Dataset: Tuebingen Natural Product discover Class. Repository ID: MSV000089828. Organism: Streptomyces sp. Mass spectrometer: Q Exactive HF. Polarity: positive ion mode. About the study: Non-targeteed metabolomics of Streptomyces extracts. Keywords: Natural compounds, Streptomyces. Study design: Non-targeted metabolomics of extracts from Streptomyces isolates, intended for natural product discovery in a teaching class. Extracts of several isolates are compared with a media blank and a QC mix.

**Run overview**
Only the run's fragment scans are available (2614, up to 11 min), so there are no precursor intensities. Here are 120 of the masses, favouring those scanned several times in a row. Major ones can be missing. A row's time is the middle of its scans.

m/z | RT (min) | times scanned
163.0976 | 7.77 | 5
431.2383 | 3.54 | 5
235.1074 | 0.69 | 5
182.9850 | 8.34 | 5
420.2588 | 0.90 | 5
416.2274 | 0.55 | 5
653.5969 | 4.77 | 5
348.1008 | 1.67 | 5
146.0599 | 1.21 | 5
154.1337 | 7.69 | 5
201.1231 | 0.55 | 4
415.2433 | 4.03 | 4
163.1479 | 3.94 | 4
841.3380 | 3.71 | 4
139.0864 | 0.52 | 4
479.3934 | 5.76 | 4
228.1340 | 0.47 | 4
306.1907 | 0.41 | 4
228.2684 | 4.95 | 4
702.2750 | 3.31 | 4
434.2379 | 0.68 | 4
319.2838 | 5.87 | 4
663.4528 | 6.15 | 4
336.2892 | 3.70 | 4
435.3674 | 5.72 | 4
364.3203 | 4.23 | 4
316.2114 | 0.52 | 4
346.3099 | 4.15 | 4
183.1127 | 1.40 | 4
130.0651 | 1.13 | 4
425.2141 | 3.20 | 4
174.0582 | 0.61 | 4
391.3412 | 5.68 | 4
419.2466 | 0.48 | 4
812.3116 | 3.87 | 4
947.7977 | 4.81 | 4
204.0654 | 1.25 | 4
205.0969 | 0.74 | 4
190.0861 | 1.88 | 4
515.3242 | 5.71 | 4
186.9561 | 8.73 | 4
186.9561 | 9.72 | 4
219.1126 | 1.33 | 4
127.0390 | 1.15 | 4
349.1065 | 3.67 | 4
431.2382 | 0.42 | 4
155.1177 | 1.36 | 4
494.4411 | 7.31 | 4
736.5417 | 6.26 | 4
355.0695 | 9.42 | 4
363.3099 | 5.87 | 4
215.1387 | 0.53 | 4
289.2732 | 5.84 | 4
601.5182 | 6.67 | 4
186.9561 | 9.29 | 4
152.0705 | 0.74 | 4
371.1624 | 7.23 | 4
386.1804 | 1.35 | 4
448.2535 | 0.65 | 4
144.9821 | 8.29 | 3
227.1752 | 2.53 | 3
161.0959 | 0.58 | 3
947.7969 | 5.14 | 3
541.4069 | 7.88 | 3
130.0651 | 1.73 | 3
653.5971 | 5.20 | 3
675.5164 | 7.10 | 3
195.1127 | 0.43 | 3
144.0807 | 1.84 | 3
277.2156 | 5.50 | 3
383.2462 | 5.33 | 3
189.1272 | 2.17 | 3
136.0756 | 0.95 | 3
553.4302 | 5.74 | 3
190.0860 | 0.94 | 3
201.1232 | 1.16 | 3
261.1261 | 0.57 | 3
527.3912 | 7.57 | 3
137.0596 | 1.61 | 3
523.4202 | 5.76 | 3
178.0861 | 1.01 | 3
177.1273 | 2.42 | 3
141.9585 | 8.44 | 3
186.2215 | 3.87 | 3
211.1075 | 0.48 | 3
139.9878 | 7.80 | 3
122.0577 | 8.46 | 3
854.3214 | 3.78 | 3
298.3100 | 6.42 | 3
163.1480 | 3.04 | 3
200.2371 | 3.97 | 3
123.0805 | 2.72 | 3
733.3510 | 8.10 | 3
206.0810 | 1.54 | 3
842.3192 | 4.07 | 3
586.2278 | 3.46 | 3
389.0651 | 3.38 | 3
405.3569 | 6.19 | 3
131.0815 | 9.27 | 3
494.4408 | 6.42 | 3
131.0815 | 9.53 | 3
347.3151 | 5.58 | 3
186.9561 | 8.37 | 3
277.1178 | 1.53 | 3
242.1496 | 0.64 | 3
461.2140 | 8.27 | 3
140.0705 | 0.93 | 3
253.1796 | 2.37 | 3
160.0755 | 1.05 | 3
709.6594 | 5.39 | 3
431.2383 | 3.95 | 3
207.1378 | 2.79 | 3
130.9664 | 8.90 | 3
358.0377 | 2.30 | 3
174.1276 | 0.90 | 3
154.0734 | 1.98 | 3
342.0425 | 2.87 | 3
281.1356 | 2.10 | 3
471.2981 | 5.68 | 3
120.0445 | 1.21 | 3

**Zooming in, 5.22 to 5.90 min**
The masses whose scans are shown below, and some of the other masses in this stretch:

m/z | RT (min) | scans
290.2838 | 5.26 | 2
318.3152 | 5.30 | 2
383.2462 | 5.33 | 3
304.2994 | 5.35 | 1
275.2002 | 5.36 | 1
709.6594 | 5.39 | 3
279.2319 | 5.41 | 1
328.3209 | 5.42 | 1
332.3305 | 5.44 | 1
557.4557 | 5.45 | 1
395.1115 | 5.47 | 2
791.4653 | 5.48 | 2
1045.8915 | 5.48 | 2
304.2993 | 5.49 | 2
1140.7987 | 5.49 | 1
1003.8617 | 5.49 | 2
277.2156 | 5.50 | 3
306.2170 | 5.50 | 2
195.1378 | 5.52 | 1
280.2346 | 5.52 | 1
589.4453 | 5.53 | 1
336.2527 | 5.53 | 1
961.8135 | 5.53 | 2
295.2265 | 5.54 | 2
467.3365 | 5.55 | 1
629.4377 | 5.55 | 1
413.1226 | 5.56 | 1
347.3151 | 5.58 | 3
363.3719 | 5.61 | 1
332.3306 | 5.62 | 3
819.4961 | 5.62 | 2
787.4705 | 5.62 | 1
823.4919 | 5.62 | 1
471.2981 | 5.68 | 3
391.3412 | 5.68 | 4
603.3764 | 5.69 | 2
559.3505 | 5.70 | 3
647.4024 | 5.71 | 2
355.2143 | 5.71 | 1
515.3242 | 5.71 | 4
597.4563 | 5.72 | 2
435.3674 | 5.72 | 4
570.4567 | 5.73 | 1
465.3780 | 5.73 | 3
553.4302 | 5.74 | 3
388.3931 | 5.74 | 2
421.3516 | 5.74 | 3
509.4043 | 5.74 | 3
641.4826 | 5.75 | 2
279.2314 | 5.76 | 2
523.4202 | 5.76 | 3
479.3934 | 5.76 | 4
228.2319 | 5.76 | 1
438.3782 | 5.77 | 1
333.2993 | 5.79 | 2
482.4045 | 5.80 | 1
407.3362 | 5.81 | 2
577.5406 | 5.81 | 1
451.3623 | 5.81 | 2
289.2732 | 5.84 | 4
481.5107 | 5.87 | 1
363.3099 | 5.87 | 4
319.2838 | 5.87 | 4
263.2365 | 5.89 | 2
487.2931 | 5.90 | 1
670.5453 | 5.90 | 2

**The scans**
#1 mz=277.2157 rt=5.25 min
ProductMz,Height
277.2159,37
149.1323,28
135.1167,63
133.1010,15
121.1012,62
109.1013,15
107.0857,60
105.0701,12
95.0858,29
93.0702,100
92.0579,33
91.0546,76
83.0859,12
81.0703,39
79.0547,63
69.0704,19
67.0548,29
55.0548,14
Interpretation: C18H30O3, seen as [M+H-H2O]+: FA 18:3;O. The places of the oxygens and of any double bond are not determined.
Peak formulas, by exact mass:
- 277.2159: precursor
- 149.1323: C11H17+
- 135.1167: C10H15+
- 133.1010: C10H13+
- 121.1012: C9H13+
- 109.1013: C8H13+
- 107.0857: C8H11+
- 105.0701: C8H9+
- 95.0858: C7H11+
- 93.0702: C7H9+
- 91.0546: C7H7+
- 83.0859: C6H11+
- 81.0703: C6H9+
- 79.0547: C6H7+
- 69.0704: C5H9+
- 67.0548: C5H7+
- 55.0548: C4H7+

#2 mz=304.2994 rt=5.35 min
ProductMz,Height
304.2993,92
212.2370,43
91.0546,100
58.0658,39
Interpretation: [M]+ of C21H38N: Benzododecinium, CCCCCCCCCCCC[N+](C)(C)Cc1ccccc1, or an isomer much like it.
Peak formulas, by exact mass:
- 304.2993: precursor
- 212.2370: C14H30N+ (C7H8 lost)
- 91.0546: C7H7+
- 58.0658: C3H8N+

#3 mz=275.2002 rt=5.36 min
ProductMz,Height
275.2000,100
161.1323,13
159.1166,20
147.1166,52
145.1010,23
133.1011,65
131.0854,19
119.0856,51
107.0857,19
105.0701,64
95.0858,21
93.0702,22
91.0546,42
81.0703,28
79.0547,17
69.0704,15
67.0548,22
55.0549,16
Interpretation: Ion formula C18H27O2+; adduct and structure open. Likely class: Fatty Acyls.
Peak formulas, by exact mass:
- 275.2000: precursor
- 161.1323: C12H17+
- 159.1166: C12H15+
- 147.1166: C11H15+
- 145.1010: C11H13+
- 133.1011: C10H13+
- 131.0854: C10H11+
- 119.0856: C9H11+
- 107.0857: C8H11+
- 105.0701: C8H9+
- 95.0858: C7H11+
- 93.0702: C7H9+
- 91.0546: C7H7+
- 81.0703: C6H9+
- 79.0547: C6H7+
- 69.0704: C5H9+
- 67.0548: C5H7+
- 55.0549: C4H7+

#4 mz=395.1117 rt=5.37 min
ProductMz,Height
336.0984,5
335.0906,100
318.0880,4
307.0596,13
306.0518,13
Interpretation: Likely formula C22H18O7 ([M+H]+, ion C22H19O7+).

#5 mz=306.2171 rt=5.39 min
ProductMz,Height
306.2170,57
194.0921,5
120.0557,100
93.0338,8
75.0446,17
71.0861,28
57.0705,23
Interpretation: Likely formula C17H27N3O2 ([M+H]+, ion C17H28N3O2+).
Chance of each structure for C17H27N3O2 [M+H]+:
- CCCCC(CC)COCC(O)Cn1nnc2ccccc21 (in silico), p=0.15
- not listed, p=0.85
Peak formulas, by exact mass:
- 306.2170: precursor
- 194.0921: C9H12N3O2+
- 120.0557: C6H6N3+
- 93.0338: C6H5O+
- 75.0446: C3H7O2+
- 71.0861: C5H11+
- 57.0705: C4H9+

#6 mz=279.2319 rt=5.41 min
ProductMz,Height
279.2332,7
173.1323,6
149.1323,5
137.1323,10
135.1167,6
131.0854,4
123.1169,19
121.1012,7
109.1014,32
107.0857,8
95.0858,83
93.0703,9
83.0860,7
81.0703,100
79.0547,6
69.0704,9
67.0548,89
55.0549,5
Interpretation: Ion formula C18H31O2+; adduct and structure open.
Peak formulas, by exact mass:
- 279.2332: precursor
- 149.1323: C11H17+
- 137.1323: C10H17+
- 135.1167: C10H15+
- 131.0854: C10H11+
- 123.1169: C9H15+
- 121.1012: C9H13+
- 109.1014: C8H13+
- 107.0857: C8H11+
- 95.0858: C7H11+
- 93.0703: C7H9+
- 83.0860: C6H11+
- 81.0703: C6H9+
- 79.0547: C6H7+
- 69.0704: C5H9+
- 67.0548: C5H7+
- 55.0549: C4H7+

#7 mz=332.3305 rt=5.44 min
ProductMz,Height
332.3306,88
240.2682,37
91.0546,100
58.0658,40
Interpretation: [M]+ of C23H42N: Benzyl-dimethyl-tetradecylammonium, CCCCCCCCCCCCCC[N+](C)(C)Cc1ccccc1, or an isomer much like it.
Peak formulas, by exact mass:
- 332.3306: precursor
- 240.2682: C16H34N+ (C7H8 lost)
- 91.0546: C7H7+
- 58.0658: C3H8N+

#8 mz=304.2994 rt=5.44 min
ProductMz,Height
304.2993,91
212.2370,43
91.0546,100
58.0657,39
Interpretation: [M]+ of C21H38N: Benzododecinium, CCCCCCCCCCCC[N+](C)(C)Cc1ccccc1, or an isomer much like it.
Peak formulas, by exact mass:
- 304.2993: precursor
- 212.2370: C14H30N+ (C7H8 lost)
- 91.0546: C7H7+
- 58.0657: C3H8N+

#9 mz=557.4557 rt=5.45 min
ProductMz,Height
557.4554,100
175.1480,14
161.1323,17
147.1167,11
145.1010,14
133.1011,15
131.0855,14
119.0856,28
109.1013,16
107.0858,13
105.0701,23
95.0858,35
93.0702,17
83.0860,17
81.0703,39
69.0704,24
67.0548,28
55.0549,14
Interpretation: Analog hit: DG 36:6 | [M+H]+ | delta -56.0262 | -C3H4O. Ion C36H61O4+, neutral C36H60O4.
Peak formulas, by exact mass:
- 557.4554: precursor
- 175.1480: C13H19+
- 161.1323: C12H17+
- 147.1167: C11H15+
- 145.1010: C11H13+
- 133.1011: C10H13+
- 131.0855: C10H11+
- 119.0856: C9H11+
- 109.1013: C8H13+
- 107.0858: C8H11+
- 105.0701: C8H9+
- 95.0858: C7H11+
- 93.0702: C7H9+
- 83.0860: C6H11+
- 81.0703: C6H9+
- 69.0704: C5H9+
- 67.0548: C5H7+
- 55.0549: C4H7+

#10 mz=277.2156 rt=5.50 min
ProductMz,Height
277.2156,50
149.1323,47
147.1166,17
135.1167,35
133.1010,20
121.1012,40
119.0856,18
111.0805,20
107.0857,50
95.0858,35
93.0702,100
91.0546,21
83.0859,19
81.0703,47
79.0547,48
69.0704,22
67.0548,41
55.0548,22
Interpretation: Ion formula C18H29O2+; adduct and structure open.
Peak formulas, by exact mass:
- 277.2156: precursor
- 149.1323: C11H17+
- 147.1166: C11H15+
- 135.1167: C10H15+
- 133.1010: C10H13+
- 121.1012: C9H13+
- 119.0856: C9H11+
- 111.0805: C7H11O+
- 107.0857: C8H11+
- 95.0858: C7H11+
- 93.0702: C7H9+
- 91.0546: C7H7+
- 83.0859: C6H11+
- 81.0703: C6H9+
- 79.0547: C6H7+
- 69.0704: C5H9+
- 67.0548: C5H7+
- 55.0548: C4H7+

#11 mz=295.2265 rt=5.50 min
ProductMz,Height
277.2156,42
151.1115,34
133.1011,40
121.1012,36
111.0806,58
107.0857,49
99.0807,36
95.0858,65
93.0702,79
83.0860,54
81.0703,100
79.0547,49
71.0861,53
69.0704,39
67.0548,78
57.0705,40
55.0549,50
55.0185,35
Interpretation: This mass peaks at the same time as that of scan 1, and the two masses fit one molecule, C18H30O3, as [M+H-H2O]+ there and [M+H]+ here. So this ion is probably C18H31O3+.
Peak formulas, by exact mass:
- 277.2156: C18H29O2+ (H2O lost)
- 151.1115: C10H15O+
- 133.1011: C10H13+
- 121.1012: C9H13+
- 111.0806: C7H11O+
- 107.0857: C8H11+
- 99.0807: C6H11O+
- 95.0858: C7H11+
- 93.0702: C7H9+
- 83.0860: C6H11+
- 81.0703: C6H9+
- 79.0547: C6H7+
- 71.0861: C5H11+
- 69.0704: C5H9+
- 67.0548: C5H7+
- 57.0705: C4H9+
- 55.0549: C4H7+
- 55.0185: C3H3O+

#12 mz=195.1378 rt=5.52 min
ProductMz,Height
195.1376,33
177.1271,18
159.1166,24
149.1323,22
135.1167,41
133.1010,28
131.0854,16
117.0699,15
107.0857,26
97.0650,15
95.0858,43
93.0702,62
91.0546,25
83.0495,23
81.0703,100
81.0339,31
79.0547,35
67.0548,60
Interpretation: Ion formula C12H19O2+; adduct and structure open.
Peak formulas, by exact mass:
- 195.1376: precursor
- 177.1271: C12H17O+ (H2O lost)
- 159.1166: C12H15+ (2 H2O lost)
- 149.1323: C11H17+ (CH2O2 lost)
- 135.1167: C10H15+ (C2H4O2 lost)
- 133.1010: C10H13+ (C2H6O2 lost)
- 131.0854: C10H11+
- 117.0699: C9H9+
- 107.0857: C8H11+ (C4H8O2 lost)
- 97.0650: C6H9O+ (C6H10O lost)
- 95.0858: C7H11+
- 93.0702: C7H9+
- 91.0546: C7H7+
- 83.0495: C5H7O+
- 81.0703: C6H9+
- 81.0339: C5H5O+
- 79.0547: C6H7+
- 67.0548: C5H7+

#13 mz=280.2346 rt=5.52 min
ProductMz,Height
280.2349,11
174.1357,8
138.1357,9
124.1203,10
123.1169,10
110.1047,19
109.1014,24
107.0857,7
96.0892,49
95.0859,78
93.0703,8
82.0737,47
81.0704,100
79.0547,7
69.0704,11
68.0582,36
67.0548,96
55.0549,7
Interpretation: Ion formula C18H31O2+; adduct and structure open. The selected precursor is its M+1 isotope peak.

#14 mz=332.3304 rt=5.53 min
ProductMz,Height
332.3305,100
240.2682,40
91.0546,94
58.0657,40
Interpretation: [M]+ of C23H42N: Benzyl-dimethyl-tetradecylammonium, CCCCCCCCCCCCCC[N+](C)(C)Cc1ccccc1, or an isomer much like it.
Peak formulas, by exact mass:
- 332.3305: precursor
- 240.2682: C16H34N+ (C7H8 lost)
- 91.0546: C7H7+
- 58.0657: C3H8N+

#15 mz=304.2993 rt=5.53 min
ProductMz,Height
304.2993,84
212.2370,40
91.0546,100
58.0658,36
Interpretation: [M]+ of C21H38N: Benzododecinium, CCCCCCCCCCCC[N+](C)(C)Cc1ccccc1, or an isomer much like it.
Peak formulas, by exact mass:
- 304.2993: precursor
- 212.2370: C14H30N+ (C7H8 lost)
- 91.0546: C7H7+
- 58.0658: C3H8N+

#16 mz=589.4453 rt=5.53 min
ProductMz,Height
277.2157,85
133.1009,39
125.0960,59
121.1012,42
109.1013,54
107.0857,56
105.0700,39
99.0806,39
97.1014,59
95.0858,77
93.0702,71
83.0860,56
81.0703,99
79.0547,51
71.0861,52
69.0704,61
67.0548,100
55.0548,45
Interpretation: This mass peaks at the same time as that of scan 1, and together they fit one molecule, C18H30O3, as [M+H-H2O]+ there and [2M+H]+ here. So this ion is probably C36H61O6+.
Peak formulas, by exact mass:
- 277.2157: C18H29O2+
- 133.1009: C10H13+
- 125.0960: C8H13O+
- 121.1012: C9H13+
- 109.1013: C8H13+
- 107.0857: C8H11+
- 105.0700: C8H9+
- 99.0806: C6H11O+
- 97.1014: C7H13+
- 95.0858: C7H11+
- 93.0702: C7H9+
- 83.0860: C6H11+
- 81.0703: C6H9+
- 79.0547: C6H7+
- 71.0861: C5H11+
- 69.0704: C5H9+
- 67.0548: C5H7+
- 55.0548: C4H7+

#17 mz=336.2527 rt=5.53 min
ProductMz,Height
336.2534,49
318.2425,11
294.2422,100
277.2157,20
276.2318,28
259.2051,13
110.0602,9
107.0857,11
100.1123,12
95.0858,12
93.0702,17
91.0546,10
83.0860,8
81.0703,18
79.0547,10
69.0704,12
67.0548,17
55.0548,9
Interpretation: Ion formula C20H34NO3+; adduct and structure open.
Peak formulas, by exact mass:
- 336.2534: precursor
- 318.2425: C20H32NO2+ (H2O lost)
- 294.2422: C18H32NO2+ (C2H2O lost)
- 277.2157: C18H29O2+ (C2H5NO lost)
- 276.2318: C18H30NO+ (C2H4O2 lost)
- 259.2051: C18H27O+ (C2H7NO2 lost)
- 110.0602: C6H8NO+
- 107.0857: C8H11+
- 100.1123: C6H14N+
- 95.0858: C7H11+
- 93.0702: C7H9+
- 91.0546: C7H7+
- 83.0860: C6H11+
- 81.0703: C6H9+
- 79.0547: C6H7+
- 69.0704: C5H9+
- 67.0548: C5H7+
- 55.0548: C4H7+

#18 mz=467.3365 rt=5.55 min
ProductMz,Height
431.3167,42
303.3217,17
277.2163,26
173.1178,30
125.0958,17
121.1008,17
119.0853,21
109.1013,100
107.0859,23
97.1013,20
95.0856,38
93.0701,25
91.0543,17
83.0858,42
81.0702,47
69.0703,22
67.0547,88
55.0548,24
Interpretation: Tentative composition C27H47O6+.
Peak formulas, by exact mass:
- 431.3167: C27H43O4+ (2 H2O lost)
- 277.2163: C18H29O2+
- 173.1178: C9H17O3+
- 125.0958: C8H13O+
- 121.1008: C9H13+
- 119.0853: C9H11+
- 109.1013: C8H13+
- 107.0859: C8H11+
- 97.1013: C7H13+
- 95.0856: C7H11+
- 93.0701: C7H9+
- 91.0543: C7H7+
- 83.0858: C6H11+
- 81.0702: C6H9+
- 69.0703: C5H9+
- 67.0547: C5H7+
- 55.0548: C4H7+

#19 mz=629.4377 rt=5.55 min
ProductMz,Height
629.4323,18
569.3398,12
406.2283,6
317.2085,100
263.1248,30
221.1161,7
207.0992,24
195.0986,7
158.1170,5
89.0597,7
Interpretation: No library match. No formula scored well. By mass alone: 89.0597 C4H9O2+.

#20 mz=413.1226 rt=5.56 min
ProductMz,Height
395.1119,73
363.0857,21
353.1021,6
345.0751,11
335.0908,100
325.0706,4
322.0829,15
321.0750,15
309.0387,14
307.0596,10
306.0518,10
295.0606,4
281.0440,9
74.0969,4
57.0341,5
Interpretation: Likely formula C22H20O8 ([M+H]+, ion C22H21O8+).

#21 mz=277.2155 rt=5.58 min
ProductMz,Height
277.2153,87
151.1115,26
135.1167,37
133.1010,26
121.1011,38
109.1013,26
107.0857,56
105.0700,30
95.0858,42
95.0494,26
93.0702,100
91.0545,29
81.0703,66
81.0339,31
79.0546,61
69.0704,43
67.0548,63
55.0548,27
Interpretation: Ion formula C18H29O2+; adduct and structure open.
Peak formulas, by exact mass:
- 277.2153: precursor
- 151.1115: C10H15O+
- 135.1167: C10H15+
- 133.1010: C10H13+
- 121.1011: C9H13+
- 109.1013: C8H13+
- 107.0857: C8H11+
- 105.0700: C8H9+
- 95.0858: C7H11+
- 95.0494: C6H7O+
- 93.0702: C7H9+
- 91.0545: C7H7+
- 81.0703: C6H9+
- 81.0339: C5H5O+
- 79.0546: C6H7+
- 69.0704: C5H9+
- 67.0548: C5H7+
- 55.0548: C4H7+

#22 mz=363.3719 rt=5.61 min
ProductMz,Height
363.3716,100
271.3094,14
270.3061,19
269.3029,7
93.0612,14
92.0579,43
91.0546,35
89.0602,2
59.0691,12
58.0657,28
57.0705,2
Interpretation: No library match. No formula scored well. By mass alone: 91.0546 C7H7+, 89.0602 C4H9O2+. Often a marker: 91.0546 (benzyl or tropylium); isomers are possible.

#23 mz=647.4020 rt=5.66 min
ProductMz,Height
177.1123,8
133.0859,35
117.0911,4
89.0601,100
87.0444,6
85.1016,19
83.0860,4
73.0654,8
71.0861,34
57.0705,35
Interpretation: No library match. No formula scored well. By mass alone: 133.0859 C6H13O3+, 89.0601 C4H9O2+, 87.0444 C4H7O2+, 85.1016 C6H13+, 71.0861 C5H11+. Often a marker: 133.0859 (polyethylene glycol unit), 89.0601 (polyethylene glycol unit); isomers are possible.

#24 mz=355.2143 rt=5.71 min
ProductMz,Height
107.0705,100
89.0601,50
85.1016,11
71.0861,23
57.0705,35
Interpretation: [M+H]+ of C16H34O6S; probably 2-(2-dodecoxyethoxy)ethyl hydrogen sulfate, CCCCCCCCCCCCOCCOCCOS(=O)(=O)O or a near isomer.
Peak formulas, by exact mass:
- 107.0705: C4H11O3+
- 89.0601: C4H9O2+
- 85.1016: C6H13+
- 71.0861: C5H11+
- 57.0705: C4H9+

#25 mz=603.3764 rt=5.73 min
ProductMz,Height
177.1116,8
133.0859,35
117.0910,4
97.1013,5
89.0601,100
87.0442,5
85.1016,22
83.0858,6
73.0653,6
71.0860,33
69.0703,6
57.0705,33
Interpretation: Tentatively CCCCCCCCCCCCCCOCCOCCOCCOCCOCCOCCOCCOS(=O)(=O)O or a related isomer (C28H58O11S, [M+H]+).
Peak formulas, by exact mass:
- 177.1116: C8H17O4+
- 133.0859: C6H13O3+
- 117.0910: C6H13O2+
- 97.1013: C7H13+
- 89.0601: C4H9O2+
- 87.0442: C4H7O2+
- 85.1016: C6H13+
- 83.0858: C6H11+
- 73.0653: C4H9O+
- 71.0860: C5H11+
- 69.0703: C5H9+
- 57.0705: C4H9+

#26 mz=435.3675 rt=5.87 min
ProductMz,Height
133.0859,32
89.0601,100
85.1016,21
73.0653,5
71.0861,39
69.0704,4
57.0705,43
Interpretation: Tentatively CCCCCCCCCCCCCCOCCOCCOCCOCCOCCO or a related isomer (C24H50O6, [M+H]+).
Peak formulas, by exact mass:
- 85.1016: C6H13+
- 73.0653: C4H9O+
- 71.0861: C5H11+
- 69.0704: C5H9+
- 57.0705: C4H9+

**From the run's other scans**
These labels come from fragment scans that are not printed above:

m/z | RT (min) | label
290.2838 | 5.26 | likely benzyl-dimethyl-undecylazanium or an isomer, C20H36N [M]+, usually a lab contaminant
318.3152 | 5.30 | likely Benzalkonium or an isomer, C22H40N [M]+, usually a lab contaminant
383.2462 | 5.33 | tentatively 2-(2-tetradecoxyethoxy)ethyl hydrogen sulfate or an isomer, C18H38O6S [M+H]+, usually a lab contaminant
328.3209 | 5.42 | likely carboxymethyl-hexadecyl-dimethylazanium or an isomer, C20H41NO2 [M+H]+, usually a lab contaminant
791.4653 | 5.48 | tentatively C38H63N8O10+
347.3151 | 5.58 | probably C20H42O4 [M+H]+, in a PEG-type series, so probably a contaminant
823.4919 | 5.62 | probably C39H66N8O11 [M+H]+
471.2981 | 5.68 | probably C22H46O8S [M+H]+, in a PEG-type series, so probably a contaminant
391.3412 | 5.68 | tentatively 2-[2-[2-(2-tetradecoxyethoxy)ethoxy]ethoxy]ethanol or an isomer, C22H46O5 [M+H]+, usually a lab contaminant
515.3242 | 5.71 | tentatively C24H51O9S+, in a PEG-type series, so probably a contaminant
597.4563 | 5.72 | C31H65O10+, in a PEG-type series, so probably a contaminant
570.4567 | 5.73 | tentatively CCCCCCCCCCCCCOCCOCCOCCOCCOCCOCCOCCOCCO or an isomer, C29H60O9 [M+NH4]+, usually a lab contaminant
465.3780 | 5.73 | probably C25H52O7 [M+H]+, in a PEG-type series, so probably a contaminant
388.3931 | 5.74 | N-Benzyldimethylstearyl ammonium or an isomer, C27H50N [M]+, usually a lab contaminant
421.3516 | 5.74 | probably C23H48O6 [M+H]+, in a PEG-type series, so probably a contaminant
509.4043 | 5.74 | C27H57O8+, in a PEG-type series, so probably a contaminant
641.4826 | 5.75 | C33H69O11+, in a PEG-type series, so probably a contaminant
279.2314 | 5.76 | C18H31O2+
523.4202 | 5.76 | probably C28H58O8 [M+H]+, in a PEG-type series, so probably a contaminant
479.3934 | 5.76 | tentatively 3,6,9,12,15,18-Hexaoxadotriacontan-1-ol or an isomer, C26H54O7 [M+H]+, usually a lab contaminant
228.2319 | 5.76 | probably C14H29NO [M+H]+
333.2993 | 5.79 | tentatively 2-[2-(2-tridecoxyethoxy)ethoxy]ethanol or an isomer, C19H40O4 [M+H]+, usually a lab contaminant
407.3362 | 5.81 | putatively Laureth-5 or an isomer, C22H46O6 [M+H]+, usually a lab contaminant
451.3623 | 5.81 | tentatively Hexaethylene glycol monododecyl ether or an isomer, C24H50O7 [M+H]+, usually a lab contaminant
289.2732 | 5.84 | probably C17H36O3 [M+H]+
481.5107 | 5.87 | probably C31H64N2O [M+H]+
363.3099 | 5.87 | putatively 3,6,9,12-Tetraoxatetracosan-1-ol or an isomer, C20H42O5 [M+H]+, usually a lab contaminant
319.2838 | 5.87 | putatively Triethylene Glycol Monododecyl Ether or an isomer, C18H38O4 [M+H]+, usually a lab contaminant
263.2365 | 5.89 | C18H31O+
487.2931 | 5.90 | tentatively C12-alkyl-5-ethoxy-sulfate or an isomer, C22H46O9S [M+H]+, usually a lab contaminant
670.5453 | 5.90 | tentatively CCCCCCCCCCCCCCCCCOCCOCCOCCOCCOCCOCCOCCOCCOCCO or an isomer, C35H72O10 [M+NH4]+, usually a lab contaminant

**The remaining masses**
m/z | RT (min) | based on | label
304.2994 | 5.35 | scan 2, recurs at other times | Benzododecinium or an isomer, C21H38N [M]+, usually a lab contaminant (perhaps background, or a peak's tail)
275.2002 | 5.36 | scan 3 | C18H27O2+
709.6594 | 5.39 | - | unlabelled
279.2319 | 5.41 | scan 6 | C18H31O2+
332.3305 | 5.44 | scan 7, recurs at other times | Benzyl-dimethyl-tetradecylammonium or an isomer, C23H42N [M]+, usually a lab contaminant (perhaps background, or a peak's tail)
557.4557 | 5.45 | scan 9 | probably C36H60O4 [M+H]+
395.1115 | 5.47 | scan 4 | probably C22H18O7 [M+H]+
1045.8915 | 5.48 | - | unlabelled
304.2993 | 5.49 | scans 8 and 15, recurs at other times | Benzododecinium or an isomer, C21H38N [M]+, usually a lab contaminant (perhaps background, or a peak's tail)
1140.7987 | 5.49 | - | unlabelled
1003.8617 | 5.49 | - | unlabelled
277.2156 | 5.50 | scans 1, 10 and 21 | putatively FA 18:3;O, C18H30O3 [M+H-H2O]+
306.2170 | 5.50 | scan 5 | probably C17H27N3O2 [M+H]+
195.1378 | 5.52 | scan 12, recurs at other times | C12H19O2+ (perhaps background, or a peak's tail)
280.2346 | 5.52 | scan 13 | perhaps an isotope peak of C18H31O2+
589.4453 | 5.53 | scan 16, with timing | probably [2M+H]+ of the molecule that gives 277.2156 (putatively FA 18:3;O)
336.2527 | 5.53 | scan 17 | C20H34NO3+
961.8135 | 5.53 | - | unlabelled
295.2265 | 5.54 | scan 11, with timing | probably [M+H]+ of the molecule that gives 277.2156 (putatively FA 18:3;O)
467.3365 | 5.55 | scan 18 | tentatively C27H47O6+
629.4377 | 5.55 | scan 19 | unlabelled
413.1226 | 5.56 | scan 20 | probably C22H20O8 [M+H]+
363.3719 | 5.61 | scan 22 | unlabelled
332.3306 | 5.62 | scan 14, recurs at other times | Benzyl-dimethyl-tetradecylammonium or an isomer, C23H42N [M]+, usually a lab contaminant (perhaps background, or a peak's tail)
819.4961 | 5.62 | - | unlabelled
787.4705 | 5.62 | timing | probably [M+H-2H2O]+ of the molecule that gives 823.4919 (C39H66N8O11)
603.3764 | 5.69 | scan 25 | tentatively CCCCCCCCCCCCCCOCCOCCOCCOCCOCCOCCOCCOS(=O)(=O)O or an isomer, C28H58O11S [M+H]+, usually a lab contaminant
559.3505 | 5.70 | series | likely a PEG-type polymer or detergent, one of a series 44.026 Da apart in neutral mass
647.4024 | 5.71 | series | likely a PEG-type polymer or detergent, one of a series 44.026 Da apart in neutral mass
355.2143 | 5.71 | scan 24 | likely 2-(2-dodecoxyethoxy)ethyl hydrogen sulfate or an isomer, C16H34O6S [M+H]+, usually a lab contaminant
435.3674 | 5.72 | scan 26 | tentatively CCCCCCCCCCCCCCOCCOCCOCCOCCOCCO or an isomer, C24H50O6 [M+H]+, usually a lab contaminant
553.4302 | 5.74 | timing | probably [M+H]+ of the molecule that gives 570.4567 (tentatively CCCCCCCCCCCCCOCCOCCOCCOCCOCCOCCOCCOCCO or an isomer), usually a lab contaminant
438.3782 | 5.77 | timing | probably [M+NH4]+ of the molecule that gives 421.3516 (C23H48O6), in a PEG-type series, so probably a contaminant
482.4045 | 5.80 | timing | probably [M+NH4]+ of the molecule that gives 465.3780 (C25H52O7), in a PEG-type series, so probably a contaminant
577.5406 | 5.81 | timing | probably [2M+H]+ of the molecule that gives 289.2732 (C17H36O3)

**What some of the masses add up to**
- At 5.50 min, 3 masses probably come from one molecule, putatively FA 18:3;O (C18H30O3): 277.2156 [M+H-H2O]+, 295.2265 [M+H]+ and 589.4453 [2M+H]+.
- At 5.62 min, 2 masses probably come from one molecule, C39H66N8O11: 823.4919 [M+H]+ and 787.4705 [M+H-2H2O]+.
- At 5.73 min, 2 masses probably come from one molecule, tentatively CCCCCCCCCCCCCOCCOCCOCCOCCOCCOCCOCCOCCO or an isomer (C29H60O9), usually a lab contaminant: 570.4567 [M+NH4]+ and 553.4302 [M+H]+.
- At 5.73 min, 2 masses probably come from one molecule, C25H52O7, in a PEG-type series, so probably a contaminant: 465.3780 [M+H]+ and 482.4045 [M+NH4]+.
- At 5.74 min, 2 masses probably come from one molecule, C23H48O6, in a PEG-type series, so probably a contaminant: 421.3516 [M+H]+ and 438.3782 [M+NH4]+.
- At 5.84 min, 2 masses probably come from one molecule, C17H36O3: 289.2732 [M+H]+ and 577.5406 [2M+H]+.